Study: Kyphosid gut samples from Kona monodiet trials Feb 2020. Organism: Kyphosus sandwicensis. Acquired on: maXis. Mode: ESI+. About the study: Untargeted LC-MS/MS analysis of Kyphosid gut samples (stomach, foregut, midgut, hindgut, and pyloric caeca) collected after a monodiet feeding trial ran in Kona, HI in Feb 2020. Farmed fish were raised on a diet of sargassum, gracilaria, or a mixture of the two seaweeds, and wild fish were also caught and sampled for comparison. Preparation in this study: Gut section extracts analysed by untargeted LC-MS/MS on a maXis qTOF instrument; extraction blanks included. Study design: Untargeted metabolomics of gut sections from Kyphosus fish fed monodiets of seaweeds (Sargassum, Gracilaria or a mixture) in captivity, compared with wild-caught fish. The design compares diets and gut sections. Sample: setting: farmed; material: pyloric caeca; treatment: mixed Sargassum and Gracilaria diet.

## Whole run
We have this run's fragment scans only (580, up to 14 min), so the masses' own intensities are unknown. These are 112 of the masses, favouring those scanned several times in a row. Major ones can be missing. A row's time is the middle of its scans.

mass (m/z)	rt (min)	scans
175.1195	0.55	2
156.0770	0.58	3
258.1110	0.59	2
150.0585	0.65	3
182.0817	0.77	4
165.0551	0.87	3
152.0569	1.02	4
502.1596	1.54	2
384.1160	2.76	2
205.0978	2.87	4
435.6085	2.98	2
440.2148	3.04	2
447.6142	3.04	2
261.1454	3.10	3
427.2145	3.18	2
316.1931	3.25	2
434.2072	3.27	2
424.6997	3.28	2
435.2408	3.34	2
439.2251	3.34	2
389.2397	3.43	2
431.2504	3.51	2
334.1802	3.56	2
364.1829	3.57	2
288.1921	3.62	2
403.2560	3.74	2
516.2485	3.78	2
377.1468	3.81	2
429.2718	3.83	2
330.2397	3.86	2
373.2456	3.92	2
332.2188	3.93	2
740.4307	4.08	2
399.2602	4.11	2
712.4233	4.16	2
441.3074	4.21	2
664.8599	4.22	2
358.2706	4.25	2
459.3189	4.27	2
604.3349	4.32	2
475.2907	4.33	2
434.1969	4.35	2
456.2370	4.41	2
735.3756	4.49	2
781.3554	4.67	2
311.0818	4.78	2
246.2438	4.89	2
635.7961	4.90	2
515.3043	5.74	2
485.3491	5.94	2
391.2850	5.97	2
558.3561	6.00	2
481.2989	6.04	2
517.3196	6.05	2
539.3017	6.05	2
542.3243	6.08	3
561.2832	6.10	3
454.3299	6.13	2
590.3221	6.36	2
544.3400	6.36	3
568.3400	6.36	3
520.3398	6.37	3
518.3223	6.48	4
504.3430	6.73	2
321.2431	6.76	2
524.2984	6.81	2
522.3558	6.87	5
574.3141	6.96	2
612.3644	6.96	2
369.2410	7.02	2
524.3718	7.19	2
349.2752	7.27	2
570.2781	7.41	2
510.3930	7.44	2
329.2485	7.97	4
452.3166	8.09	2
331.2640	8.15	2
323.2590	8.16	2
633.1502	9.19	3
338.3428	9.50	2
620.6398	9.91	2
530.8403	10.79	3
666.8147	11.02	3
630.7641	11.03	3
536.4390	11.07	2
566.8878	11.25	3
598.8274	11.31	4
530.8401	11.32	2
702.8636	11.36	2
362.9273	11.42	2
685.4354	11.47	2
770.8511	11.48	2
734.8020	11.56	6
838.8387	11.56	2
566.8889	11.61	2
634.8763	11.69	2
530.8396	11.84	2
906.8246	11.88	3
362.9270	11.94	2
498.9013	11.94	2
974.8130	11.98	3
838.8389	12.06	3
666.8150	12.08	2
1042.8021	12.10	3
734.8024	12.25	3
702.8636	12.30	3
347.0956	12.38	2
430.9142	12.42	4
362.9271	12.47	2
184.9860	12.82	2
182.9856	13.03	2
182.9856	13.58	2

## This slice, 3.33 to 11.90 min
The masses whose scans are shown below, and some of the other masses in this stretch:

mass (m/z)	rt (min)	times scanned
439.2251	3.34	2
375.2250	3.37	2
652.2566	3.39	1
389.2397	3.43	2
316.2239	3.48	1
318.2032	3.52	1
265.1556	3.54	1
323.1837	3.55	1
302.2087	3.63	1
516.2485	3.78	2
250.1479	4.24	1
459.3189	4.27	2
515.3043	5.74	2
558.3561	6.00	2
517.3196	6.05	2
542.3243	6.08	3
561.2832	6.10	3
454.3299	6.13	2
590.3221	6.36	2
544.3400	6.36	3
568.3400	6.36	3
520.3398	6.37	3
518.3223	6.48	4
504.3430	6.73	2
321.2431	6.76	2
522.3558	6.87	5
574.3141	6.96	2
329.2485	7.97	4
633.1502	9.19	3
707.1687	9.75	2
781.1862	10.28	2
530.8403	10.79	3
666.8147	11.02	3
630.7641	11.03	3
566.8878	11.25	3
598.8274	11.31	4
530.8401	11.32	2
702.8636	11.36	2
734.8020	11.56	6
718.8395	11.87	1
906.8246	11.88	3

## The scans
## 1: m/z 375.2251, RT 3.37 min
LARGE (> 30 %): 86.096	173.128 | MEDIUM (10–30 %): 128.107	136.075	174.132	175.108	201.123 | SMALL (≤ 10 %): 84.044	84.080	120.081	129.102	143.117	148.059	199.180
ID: Ion C16H31N4O6+, likely [M+H]+ of C16H30N4O6; structure open.
Annotated peaks:
- 201.123 C9H17N2O3+
- 199.180 C11H23N2O+
- 173.128 C8H17N2O2+
- 143.117 C7H15N2O+
- 136.075 C8H10NO+
- 129.102 C6H13N2O+
- 128.107 C7H14NO+
- 120.081 C8H10N+
- 86.096 C5H12N+
- 84.080 C5H10N+

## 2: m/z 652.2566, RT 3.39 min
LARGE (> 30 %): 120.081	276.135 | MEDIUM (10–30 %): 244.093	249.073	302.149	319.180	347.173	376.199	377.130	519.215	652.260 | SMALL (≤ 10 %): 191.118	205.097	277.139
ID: By mass alone: 120.081 C8H10N+. Commonly read as 120.081 (phenylalanine immonium), though other structures fit.

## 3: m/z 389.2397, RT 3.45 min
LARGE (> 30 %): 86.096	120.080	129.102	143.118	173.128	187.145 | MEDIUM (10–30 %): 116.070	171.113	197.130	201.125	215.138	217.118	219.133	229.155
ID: Ion C17H33N4O6+, likely [M+H]+ of C17H32N4O6; structure open.
Annotated peaks:
- 229.155 C11H21N2O3+
- 219.133 C9H19N2O4+
- 217.118 C9H17N2O4+
- 215.138 C10H19N2O3+
- 201.125 C12H15N3+•
- 173.128 C8H17N2O2+
- 171.113 C8H15N2O2+
- 143.118 C7H15N2O+
- 129.102 C6H13N2O+
- 120.080 C8H10N+
- 116.070 C5H10NO2+
- 86.096 C5H12N+

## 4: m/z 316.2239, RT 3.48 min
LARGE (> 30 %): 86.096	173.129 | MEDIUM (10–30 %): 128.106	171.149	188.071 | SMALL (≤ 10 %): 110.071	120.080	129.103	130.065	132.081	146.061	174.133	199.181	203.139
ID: Ion C15H30N3O4+, likely [M+H]+ of C15H29N3O4; structure open.
Annotated peaks:
- 203.139 C9H19N2O3+
- 173.129 C8H17N2O2+
- 171.149 C9H19N2O+
- 132.081 C9H10N+
- 130.065 C9H8N+
- 128.106 C7H14NO+
- 120.080 C8H10N+
- 110.071 C5H8N3+
- 86.096 C5H12N+

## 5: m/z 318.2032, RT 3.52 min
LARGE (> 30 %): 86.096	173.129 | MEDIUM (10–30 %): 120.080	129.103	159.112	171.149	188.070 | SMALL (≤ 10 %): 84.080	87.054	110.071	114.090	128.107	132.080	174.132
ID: Ion C14H28N3O5+, likely [M+H]+ of C14H27N3O5; structure open.
Possible structures for C14H27N3O5 [M+H]+ (probability):
- Ser-Leu-Val, CC(C)CC(NC(=O)C(N)CO)C(=O)NC(C(=O)O)C(C)C: 19%
- Ser-Ile-Val, CCC(C)C(NC(=O)C(N)CO)C(=O)NC(C(=O)O)C(C)C: 11%
- other: 70%
Annotated peaks:
- 173.129 C8H17N2O2+
- 171.149 C9H19N2O+
- 159.112 C7H15N2O2+
- 132.080 C9H10N+
- 128.107 C7H14NO+
- 120.080 C8H10N+
- 114.090 C6H12NO+
- 110.071 C5H8N3+
- 87.054 C3H7N2O+
- 86.096 C5H12N+
- 84.080 C5H10N+

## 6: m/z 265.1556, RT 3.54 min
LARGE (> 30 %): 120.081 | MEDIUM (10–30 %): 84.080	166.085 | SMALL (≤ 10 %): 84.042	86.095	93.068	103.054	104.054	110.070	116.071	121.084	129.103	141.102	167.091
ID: Ion C14H21N2O3+, likely [M+H]+ of C14H20N2O3; structure open. Likely class: Carboxylic acids and derivatives.
Annotated peaks:
- 141.102 C7H13N2O+
- 120.081 C8H10N+
- 116.071 C5H10NO2+
- 103.054 C8H7+
- 86.095 C5H12N+
- 84.080 C5H10N+

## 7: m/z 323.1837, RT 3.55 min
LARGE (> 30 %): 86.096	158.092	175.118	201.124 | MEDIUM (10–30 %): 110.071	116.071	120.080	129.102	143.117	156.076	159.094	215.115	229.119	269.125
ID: By mass alone: 156.076 C6H10N3O2+, 120.080 C8H10N+, 116.071 C5H10NO2+, 110.071 C5H8N3+, 86.096 C5H12N+. Commonly read as 120.080 (phenylalanine immonium), 110.071 (histidine immonium), 86.096 (leucine or isoleucine immonium), though other structures fit. Candidate ion formulas, none certain: C14H23N6O3+ 0.11.

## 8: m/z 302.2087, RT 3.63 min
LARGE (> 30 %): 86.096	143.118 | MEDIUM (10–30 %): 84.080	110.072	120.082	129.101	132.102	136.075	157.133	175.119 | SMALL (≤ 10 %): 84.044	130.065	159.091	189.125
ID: Ion C14H28N3O4+, likely [M+H]+ of C14H27N3O4; structure open.
Annotated peaks:
- 159.091 C10H11N2+
- 157.133 C8H17N2O+
- 143.118 C7H15N2O+
- 136.075 C8H10NO+
- 132.102 C6H14NO2+
- 130.065 C9H8N+
- 129.101 C6H13N2O+
- 120.082 C8H10N+
- 110.072 C5H8N3+
- 86.096 C5H12N+
- 84.080 C5H10N+
- 84.044 C4H6NO+

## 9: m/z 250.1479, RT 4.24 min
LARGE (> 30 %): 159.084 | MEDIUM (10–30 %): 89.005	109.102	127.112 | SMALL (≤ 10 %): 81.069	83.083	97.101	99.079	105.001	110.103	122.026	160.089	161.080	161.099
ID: Precursor loses C3H9NO2 to 159.084. Candidate ion formulas, none certain: C11H24NO3S+ 0.73. Top candidate: [M+H]+ of C11H23NO3S. Assuming C11H24NO3S+: assigned ions: 161.099 C8H17OS+, 159.084 C8H15OS+, 127.112 C8H15O+, 109.102 C8H13+, 105.001 C3H5O2S+, 89.005 C3H5OS+.

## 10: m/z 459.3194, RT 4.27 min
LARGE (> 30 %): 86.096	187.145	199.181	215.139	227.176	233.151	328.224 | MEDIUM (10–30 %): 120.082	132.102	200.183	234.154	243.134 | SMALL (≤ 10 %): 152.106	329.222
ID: Ion C22H43N4O6+, likely [M+H]+ of C22H42N4O6; structure open.
Annotated peaks:
- 329.222 C20H29N2O2+
- 243.134 C11H19N2O4+
- 227.176 C12H23N2O2+
- 215.139 C10H19N2O3+
- 199.181 C11H23N2O+
- 132.102 C6H14NO2+
- 120.082 C8H10N+
- 86.096 C5H12N+

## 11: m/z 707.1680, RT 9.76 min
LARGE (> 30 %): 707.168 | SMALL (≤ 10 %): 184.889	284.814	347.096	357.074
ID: Likely siloxane background ion. This scan alone may not settle the call.

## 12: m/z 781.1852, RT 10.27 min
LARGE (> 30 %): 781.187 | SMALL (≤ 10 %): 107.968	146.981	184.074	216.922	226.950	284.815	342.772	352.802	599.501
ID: Likely siloxane background ion. This scan alone may not settle the call.

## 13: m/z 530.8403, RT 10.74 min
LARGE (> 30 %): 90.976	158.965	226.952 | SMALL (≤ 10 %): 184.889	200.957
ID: Probably not a sample metabolite as such: salt cluster ion, C5H9O12Cl2Na7K+.

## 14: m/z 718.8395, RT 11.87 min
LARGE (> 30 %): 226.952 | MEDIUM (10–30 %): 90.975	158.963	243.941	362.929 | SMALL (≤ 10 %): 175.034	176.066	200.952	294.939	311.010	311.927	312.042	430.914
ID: Candidate ion formulas, none certain: C14H15BrCl2KN2O20+ 0.59. Top candidate: [M+K]+ of C14H15BrCl2N2O20. Assuming C14H15BrCl2KN2O20+: peaks explained: 226.952 C7H6Cl2KN2+, 175.034 C5H7N2O5+.

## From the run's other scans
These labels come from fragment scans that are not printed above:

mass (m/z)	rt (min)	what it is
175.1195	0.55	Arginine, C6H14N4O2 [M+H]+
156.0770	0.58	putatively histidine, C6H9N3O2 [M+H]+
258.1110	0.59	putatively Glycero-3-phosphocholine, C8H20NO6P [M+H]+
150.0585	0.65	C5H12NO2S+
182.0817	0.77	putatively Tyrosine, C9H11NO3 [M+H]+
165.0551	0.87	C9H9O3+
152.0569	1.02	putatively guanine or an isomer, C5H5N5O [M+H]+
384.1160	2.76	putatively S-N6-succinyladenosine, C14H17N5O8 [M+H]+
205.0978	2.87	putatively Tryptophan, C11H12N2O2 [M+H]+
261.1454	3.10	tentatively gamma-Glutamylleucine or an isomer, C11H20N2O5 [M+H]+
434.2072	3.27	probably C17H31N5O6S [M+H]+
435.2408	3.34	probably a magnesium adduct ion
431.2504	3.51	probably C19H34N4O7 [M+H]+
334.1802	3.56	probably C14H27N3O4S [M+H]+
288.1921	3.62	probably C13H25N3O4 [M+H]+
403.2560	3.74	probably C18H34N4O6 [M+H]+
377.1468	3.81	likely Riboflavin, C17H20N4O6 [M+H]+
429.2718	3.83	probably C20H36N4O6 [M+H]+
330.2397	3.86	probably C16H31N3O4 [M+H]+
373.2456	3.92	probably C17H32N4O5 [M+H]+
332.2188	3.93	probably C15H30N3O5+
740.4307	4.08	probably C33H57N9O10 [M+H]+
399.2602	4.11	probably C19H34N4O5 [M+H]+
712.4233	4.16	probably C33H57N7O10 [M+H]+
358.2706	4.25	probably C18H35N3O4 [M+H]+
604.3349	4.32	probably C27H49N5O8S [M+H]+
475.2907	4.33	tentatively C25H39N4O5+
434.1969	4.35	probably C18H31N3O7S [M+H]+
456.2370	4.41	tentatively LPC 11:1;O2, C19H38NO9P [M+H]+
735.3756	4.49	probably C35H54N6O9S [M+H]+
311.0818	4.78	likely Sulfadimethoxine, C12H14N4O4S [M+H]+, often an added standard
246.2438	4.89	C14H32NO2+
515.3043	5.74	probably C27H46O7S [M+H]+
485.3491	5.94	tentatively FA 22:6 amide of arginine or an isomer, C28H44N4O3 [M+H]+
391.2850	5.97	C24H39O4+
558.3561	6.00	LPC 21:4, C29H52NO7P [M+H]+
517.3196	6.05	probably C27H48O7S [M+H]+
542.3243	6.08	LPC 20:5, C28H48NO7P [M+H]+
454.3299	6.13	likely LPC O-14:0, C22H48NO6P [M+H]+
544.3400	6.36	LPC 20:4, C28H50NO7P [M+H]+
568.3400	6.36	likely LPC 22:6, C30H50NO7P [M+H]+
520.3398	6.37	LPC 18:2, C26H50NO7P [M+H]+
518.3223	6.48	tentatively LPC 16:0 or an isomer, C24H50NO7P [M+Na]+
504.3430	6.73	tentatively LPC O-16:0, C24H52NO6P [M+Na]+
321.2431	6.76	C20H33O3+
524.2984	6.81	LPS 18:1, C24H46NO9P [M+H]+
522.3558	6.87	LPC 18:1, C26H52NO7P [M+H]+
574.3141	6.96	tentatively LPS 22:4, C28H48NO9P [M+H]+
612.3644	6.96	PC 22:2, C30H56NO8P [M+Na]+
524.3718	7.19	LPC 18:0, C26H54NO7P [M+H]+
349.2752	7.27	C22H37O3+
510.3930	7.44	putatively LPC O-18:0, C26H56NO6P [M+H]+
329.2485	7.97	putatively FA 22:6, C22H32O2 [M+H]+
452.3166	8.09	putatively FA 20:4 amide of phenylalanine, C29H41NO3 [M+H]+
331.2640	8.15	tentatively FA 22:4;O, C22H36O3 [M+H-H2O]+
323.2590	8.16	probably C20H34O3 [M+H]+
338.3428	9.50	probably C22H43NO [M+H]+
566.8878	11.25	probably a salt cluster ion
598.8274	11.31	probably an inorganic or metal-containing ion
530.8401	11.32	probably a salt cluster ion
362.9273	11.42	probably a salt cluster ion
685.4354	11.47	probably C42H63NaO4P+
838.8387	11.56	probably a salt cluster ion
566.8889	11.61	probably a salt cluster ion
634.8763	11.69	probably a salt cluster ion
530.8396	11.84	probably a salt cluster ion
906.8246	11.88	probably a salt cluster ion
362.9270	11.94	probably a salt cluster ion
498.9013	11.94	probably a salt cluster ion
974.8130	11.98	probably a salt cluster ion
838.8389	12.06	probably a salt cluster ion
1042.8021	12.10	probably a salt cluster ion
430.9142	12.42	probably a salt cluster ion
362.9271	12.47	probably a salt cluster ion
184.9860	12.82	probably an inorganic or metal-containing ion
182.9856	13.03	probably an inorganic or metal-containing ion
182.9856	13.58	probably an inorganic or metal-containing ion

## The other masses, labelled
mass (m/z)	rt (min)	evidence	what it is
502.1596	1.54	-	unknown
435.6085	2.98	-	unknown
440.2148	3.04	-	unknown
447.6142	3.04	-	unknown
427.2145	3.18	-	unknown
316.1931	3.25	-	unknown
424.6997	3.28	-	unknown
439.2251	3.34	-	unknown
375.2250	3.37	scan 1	probably C16H30N4O6 [M+H]+
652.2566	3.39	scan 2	unknown
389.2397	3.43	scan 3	probably C17H32N4O6 [M+H]+
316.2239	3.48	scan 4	probably C15H29N3O4 [M+H]+
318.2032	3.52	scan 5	probably C14H27N3O5 [M+H]+
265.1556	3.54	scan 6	probably C14H20N2O3 [M+H]+
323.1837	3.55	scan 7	unknown
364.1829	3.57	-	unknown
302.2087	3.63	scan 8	probably C14H27N3O4 [M+H]+
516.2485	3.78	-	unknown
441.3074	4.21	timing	probably [M+H-H2O]+ of the molecule that gives 459.3189 (C22H42N4O6)
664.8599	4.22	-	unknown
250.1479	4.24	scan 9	unknown
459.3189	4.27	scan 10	probably C22H42N4O6 [M+H]+
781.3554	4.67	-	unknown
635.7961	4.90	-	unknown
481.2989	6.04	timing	probably [M+H-2H2O]+ of the molecule that gives 517.3196 (C27H48O7S)
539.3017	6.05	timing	probably [M+Na]+ of the molecule that gives 517.3196 (C27H48O7S)
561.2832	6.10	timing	probably [M+2Na-H]+ of the molecule that gives 517.3196 (C27H48O7S)
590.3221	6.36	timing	probably [M+Na]+ of the molecule that gives 568.3400 (likely LPC 22:6)
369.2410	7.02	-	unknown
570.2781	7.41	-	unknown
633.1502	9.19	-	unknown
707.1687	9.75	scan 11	probably a siloxane background ion
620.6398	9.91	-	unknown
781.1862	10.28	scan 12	probably a siloxane background ion
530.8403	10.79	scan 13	probably a salt cluster ion
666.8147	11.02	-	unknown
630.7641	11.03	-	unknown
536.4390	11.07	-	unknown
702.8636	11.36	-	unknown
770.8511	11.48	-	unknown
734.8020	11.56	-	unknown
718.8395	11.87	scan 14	unknown
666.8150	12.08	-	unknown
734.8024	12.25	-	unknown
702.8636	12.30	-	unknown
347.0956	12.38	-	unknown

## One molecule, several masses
- At 4.27 min, 2 masses probably come from one molecule, C22H42N4O6: 459.3189 [M+H]+ and 441.3074 [M+H-H2O]+.
- At 6.05 min, 4 masses probably come from one molecule, C27H48O7S: 517.3196 [M+H]+, 539.3017 [M+Na]+, 481.2989 [M+H-2H2O]+ and 561.2832 [M+2Na-H]+.
- At 6.36 min, 2 masses probably come from one molecule, likely LPC 22:6 (C30H50NO7P): 568.3400 [M+H]+ and 590.3221 [M+Na]+.